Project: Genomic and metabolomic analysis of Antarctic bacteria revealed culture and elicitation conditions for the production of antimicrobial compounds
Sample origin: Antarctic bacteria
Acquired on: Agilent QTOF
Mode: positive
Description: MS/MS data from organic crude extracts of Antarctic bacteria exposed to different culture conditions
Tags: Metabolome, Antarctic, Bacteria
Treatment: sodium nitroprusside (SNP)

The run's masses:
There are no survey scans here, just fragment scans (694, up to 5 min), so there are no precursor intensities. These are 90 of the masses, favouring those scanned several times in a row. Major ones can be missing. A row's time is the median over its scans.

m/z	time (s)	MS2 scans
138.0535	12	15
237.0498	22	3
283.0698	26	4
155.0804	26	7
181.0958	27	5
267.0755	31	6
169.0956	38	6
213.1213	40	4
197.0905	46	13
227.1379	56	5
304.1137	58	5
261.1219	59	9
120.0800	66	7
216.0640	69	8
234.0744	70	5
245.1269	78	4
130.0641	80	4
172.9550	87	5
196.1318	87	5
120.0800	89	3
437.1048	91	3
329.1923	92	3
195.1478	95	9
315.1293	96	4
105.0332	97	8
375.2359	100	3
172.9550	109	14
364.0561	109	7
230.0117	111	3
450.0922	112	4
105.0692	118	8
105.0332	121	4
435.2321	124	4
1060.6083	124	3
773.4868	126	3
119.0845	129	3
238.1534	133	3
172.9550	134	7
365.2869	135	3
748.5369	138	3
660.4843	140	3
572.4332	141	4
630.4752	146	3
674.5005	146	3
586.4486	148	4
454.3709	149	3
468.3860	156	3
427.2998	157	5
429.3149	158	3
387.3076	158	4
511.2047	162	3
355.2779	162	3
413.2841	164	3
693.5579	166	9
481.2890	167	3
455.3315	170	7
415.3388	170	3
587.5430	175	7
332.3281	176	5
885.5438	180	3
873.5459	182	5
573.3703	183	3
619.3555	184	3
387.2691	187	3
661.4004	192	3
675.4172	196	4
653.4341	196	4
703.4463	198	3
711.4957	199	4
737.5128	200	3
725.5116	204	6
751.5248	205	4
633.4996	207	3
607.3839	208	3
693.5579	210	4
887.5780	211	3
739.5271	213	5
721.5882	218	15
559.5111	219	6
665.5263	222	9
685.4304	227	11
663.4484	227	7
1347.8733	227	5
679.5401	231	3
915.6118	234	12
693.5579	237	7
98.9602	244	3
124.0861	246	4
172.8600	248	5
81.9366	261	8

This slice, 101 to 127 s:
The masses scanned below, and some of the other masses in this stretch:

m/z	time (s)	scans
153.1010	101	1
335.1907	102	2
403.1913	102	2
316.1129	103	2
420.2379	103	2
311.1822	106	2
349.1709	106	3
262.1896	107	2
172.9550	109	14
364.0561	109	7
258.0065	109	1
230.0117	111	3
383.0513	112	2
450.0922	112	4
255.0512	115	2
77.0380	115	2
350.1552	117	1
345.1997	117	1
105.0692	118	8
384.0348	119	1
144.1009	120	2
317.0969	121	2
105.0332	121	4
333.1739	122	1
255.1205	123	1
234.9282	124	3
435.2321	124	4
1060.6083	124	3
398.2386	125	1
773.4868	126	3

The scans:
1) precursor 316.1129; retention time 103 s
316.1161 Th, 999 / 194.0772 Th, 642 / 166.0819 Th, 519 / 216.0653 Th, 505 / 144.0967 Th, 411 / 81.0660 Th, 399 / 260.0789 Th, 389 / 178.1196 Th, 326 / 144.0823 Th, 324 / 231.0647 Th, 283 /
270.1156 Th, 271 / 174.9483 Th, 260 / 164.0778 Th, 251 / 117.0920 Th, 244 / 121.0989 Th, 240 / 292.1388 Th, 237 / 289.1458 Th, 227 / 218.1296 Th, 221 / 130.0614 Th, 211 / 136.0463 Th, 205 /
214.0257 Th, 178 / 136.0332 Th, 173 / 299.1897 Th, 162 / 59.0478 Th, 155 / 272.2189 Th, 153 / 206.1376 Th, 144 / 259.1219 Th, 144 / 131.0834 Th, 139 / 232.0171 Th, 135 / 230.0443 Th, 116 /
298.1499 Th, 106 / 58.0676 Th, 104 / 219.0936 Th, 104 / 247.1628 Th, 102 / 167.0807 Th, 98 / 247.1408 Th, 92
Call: By mass alone: 117.0920 C6H13O2+, 59.0478 C3H7O+. No formula scored well. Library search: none.

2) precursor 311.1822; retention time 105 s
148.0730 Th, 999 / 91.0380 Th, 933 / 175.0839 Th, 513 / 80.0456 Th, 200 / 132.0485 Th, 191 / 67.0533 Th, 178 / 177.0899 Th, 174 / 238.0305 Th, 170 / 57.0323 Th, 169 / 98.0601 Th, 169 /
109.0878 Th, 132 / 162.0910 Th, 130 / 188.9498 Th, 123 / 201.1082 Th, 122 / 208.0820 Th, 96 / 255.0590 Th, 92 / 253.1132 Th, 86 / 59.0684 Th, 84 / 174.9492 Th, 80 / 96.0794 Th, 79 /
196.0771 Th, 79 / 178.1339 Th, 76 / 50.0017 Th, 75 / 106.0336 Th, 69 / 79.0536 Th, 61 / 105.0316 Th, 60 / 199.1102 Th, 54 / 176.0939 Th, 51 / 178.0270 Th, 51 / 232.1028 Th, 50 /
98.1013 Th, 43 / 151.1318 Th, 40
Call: By mass alone: 91.0380 C3H7O3+, 57.0323 C3H5O+. No formula scored well. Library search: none.

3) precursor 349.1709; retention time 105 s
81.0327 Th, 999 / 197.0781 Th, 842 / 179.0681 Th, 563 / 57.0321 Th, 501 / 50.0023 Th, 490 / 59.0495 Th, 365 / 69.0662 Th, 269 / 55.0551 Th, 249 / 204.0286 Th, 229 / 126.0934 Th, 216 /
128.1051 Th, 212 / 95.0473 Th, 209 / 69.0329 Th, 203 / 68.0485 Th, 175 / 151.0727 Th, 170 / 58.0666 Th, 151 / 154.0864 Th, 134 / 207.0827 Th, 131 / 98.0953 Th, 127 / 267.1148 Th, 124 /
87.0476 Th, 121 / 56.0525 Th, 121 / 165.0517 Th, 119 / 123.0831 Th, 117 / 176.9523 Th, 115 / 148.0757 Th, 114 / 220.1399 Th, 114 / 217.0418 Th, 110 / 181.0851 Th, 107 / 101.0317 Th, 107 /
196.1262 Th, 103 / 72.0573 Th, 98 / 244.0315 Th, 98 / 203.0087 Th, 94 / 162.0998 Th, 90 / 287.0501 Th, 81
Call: By mass alone: 98.0953 C6H12N+, 59.0495 C3H7O+, 57.0321 C3H5O+, 55.0551 C4H7+. No formula scored well. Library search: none.

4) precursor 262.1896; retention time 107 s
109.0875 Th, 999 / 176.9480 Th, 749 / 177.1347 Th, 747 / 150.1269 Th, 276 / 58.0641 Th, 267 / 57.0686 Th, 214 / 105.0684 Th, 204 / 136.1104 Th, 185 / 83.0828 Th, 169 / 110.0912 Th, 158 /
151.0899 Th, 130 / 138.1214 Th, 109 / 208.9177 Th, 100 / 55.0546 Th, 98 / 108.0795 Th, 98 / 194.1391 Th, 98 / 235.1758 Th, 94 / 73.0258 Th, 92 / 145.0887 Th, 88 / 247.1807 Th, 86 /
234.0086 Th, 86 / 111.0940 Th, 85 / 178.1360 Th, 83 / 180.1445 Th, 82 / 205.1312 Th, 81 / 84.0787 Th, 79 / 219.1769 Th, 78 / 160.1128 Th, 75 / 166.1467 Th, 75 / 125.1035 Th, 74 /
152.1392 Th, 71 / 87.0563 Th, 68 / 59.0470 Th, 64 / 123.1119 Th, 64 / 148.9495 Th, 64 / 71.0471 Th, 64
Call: By mass alone: 87.0563 C3H7N2O+, 58.0641 C3H8N+, 57.0686 C4H9+, 55.0546 C4H7+. No formula scored well. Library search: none.

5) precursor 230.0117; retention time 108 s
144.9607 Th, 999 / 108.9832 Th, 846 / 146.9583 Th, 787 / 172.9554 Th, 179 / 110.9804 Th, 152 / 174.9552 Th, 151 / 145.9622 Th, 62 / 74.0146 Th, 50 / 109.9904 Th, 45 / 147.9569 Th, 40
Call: Fragment formulas: 172.9554 C7H3Cl2O+, 144.9607 C6H3Cl2+. Best ion formula, uncertain: C10H10Cl2NO+. (p = 0.85) Class: Benzene and substituted derivatives.

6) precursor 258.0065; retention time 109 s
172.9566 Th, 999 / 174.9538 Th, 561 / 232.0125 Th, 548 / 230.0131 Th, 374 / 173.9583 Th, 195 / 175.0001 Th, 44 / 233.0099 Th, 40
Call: Mass differences fit CO to 230.0131. Best ion formula, uncertain: C11H10Cl2NO2+. (p = 0.81).
Structure candidates for C11H11Cl2NO3 [M+H-H2O]+, most likely first: 2-[(3,5-dichlorobenzoyl)amino]-2-methylpropanoic acid, CC(C)(NC(=O)c1cc(Cl)cc(Cl)c1)C(=O)O: 0.08; 2-[(2,5-dichlorobenzoyl)amino]-2-methylpropanoic acid, CC(C)(NC(=O)c1cc(Cl)ccc1Cl)C(=O)O: 0.05; 2-[(2,3-dichlorobenzoyl)amino]-2-methylpropanoic acid, CC(C)(NC(=O)c1cccc(Cl)c1Cl)C(=O)O: 0.04; 2-[(2,6-dichlorobenzoyl)amino]-2-methylpropanoic acid, CC(C)(NC(=O)c1c(Cl)cccc1Cl)C(=O)O: 0.04; other: 0.79

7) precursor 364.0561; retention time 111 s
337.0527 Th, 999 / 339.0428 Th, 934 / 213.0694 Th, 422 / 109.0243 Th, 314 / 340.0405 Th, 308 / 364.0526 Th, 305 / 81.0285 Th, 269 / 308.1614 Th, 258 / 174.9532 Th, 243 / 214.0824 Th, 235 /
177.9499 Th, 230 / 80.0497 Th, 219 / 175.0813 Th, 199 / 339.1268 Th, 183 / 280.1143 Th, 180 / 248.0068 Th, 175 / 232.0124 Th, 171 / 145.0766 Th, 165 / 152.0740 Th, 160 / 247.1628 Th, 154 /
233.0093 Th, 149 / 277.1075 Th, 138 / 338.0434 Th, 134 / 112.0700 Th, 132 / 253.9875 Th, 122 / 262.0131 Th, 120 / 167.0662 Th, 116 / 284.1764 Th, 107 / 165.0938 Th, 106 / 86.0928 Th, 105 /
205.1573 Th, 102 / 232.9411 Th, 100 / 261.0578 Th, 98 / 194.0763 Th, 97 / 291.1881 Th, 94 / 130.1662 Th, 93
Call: Mass differences fit C5H8O4 to 232.0124. By mass alone: 80.0497 C5H6N+. No formula scored well. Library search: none.

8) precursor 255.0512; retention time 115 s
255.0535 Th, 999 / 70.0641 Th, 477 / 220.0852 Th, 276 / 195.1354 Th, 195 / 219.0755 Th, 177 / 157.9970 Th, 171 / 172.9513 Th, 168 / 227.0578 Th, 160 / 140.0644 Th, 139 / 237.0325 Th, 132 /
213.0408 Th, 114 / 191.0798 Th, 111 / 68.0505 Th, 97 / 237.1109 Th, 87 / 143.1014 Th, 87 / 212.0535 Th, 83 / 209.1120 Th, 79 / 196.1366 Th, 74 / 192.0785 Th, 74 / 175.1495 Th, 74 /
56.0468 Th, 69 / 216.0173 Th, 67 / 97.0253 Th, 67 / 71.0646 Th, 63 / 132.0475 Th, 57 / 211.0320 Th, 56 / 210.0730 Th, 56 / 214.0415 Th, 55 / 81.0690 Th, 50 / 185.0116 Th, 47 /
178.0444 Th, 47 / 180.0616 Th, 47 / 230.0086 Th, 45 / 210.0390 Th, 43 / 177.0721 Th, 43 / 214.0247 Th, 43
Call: Mass differences fit CO to 227.0578, HCl to 219.0755, C2H2O to 213.0408. By mass alone: 70.0641 C4H8N+, 68.0505 C4H6N+. No formula scored well. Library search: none.

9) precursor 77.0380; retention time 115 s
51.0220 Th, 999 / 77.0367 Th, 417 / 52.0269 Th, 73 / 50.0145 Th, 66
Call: Best ion formula, uncertain: C6H5+. (p = 0.57)

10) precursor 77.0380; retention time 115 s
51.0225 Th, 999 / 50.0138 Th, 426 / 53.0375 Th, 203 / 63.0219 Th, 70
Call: Fragment formulas: 63.0219 C5H3+, 51.0225 C4H3+. [M+H-H2O]+ of C6H6O; best candidate, uncertain: Phenol, Oc1ccccc1. (p = 0.66).
Structure candidates for C6H6O [M+H-H2O]+, most likely first: Phenol, Oc1ccccc1: 0.66; other: 0.34

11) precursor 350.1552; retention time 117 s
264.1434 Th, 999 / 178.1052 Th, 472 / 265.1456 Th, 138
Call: Candidate ion formulas, none certain: C18H24NO6+ 0.20. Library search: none.

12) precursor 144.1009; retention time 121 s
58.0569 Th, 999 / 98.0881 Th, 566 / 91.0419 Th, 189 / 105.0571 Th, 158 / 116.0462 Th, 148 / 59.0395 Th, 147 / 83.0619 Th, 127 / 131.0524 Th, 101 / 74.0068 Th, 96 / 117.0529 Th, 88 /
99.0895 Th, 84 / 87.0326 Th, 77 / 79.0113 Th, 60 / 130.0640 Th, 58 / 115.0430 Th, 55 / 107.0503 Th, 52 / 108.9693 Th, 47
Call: Best ion formula, uncertain: C7H14NO2+. A better scan would help confirm this. Some main peaks are unassigned, so the spectrum may be mixed.

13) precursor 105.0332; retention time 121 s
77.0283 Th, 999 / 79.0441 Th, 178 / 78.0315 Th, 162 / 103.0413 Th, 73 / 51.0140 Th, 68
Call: Best ion formula, uncertain: C7H5O+. A better scan would help confirm this. Some main peaks are unassigned, so the spectrum may be mixed.

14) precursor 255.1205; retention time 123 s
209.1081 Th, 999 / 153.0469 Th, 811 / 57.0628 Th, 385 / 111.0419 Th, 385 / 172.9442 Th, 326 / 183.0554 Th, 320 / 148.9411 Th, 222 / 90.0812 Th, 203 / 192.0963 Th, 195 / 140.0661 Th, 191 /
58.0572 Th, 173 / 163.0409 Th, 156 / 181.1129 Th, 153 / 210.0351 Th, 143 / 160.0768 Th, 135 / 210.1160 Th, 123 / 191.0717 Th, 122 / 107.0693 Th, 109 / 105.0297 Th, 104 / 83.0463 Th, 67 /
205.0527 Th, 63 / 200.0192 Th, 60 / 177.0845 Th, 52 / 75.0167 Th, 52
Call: Best ion formula, uncertain: C13H19O5+. A better scan would help confirm this. Some main peaks are unassigned, so the spectrum may be mixed.

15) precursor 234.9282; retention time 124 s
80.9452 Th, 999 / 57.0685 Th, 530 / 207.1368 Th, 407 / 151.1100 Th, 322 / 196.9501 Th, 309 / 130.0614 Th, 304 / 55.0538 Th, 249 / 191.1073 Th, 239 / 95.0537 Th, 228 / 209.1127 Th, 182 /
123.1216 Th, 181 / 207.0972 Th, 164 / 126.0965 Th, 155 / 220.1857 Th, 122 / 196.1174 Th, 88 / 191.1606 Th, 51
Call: No formula scored well. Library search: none.

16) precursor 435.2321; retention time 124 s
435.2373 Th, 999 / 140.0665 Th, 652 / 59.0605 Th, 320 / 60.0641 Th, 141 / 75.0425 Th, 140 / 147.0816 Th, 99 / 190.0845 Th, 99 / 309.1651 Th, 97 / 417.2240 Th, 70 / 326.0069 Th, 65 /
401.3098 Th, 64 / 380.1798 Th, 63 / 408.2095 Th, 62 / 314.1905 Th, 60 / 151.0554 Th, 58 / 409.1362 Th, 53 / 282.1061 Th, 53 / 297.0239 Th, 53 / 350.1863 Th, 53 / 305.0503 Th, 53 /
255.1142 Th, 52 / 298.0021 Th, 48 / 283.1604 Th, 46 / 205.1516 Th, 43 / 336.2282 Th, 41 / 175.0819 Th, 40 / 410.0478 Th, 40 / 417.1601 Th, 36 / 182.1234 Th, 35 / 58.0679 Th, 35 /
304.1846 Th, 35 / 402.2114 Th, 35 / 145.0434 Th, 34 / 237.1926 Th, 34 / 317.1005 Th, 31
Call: Mass differences fit H2O to 417.2240. By mass alone: 75.0425 C3H7O2+, 59.0605 C2H7N2+. No formula scored well. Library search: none.

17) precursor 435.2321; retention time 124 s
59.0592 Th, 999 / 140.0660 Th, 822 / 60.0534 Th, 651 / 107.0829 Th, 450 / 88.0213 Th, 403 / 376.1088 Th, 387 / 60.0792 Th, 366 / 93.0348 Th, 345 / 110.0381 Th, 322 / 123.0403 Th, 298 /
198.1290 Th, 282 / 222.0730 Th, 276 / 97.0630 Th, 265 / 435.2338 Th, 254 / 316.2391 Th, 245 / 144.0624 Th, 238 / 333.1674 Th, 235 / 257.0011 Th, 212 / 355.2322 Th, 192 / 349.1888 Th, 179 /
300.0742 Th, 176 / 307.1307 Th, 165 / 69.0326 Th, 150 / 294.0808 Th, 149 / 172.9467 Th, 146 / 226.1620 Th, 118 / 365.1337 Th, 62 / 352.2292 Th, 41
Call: By mass alone: 60.0792 C3H10N+, 59.0592 C2H7N2+. No formula scored well. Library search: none.

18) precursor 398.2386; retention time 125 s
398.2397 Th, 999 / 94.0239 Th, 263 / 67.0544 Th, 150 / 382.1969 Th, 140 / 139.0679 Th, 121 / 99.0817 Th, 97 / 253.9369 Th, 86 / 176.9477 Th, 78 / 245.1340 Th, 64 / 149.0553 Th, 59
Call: Composition C21H33N3NaO3+; not identified further. This ion alone may not settle the call.

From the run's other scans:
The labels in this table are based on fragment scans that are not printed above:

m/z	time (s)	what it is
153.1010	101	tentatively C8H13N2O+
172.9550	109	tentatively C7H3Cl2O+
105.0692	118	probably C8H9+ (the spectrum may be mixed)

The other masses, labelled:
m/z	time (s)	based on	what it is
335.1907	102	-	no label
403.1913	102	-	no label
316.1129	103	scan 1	no label
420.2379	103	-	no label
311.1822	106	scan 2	no label
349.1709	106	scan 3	no label
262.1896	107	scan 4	no label
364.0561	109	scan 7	no label
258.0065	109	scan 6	tentatively C11H10Cl2NO2+
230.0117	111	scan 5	tentatively C10H10Cl2NO+
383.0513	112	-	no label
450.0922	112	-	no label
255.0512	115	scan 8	no label
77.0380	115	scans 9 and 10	tentatively Phenol, C6H6O [M+H-H2O]+
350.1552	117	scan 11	no label
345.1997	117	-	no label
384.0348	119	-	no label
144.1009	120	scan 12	tentatively C7H14NO2+ (the spectrum may be mixed)
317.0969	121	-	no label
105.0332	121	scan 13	tentatively C7H5O+ (the spectrum may be mixed)
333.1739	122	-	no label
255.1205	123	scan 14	tentatively C13H19O5+ (the spectrum may be mixed)
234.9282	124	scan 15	no label
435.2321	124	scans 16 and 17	no label
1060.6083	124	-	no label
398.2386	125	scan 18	probably C21H33N3NaO3+
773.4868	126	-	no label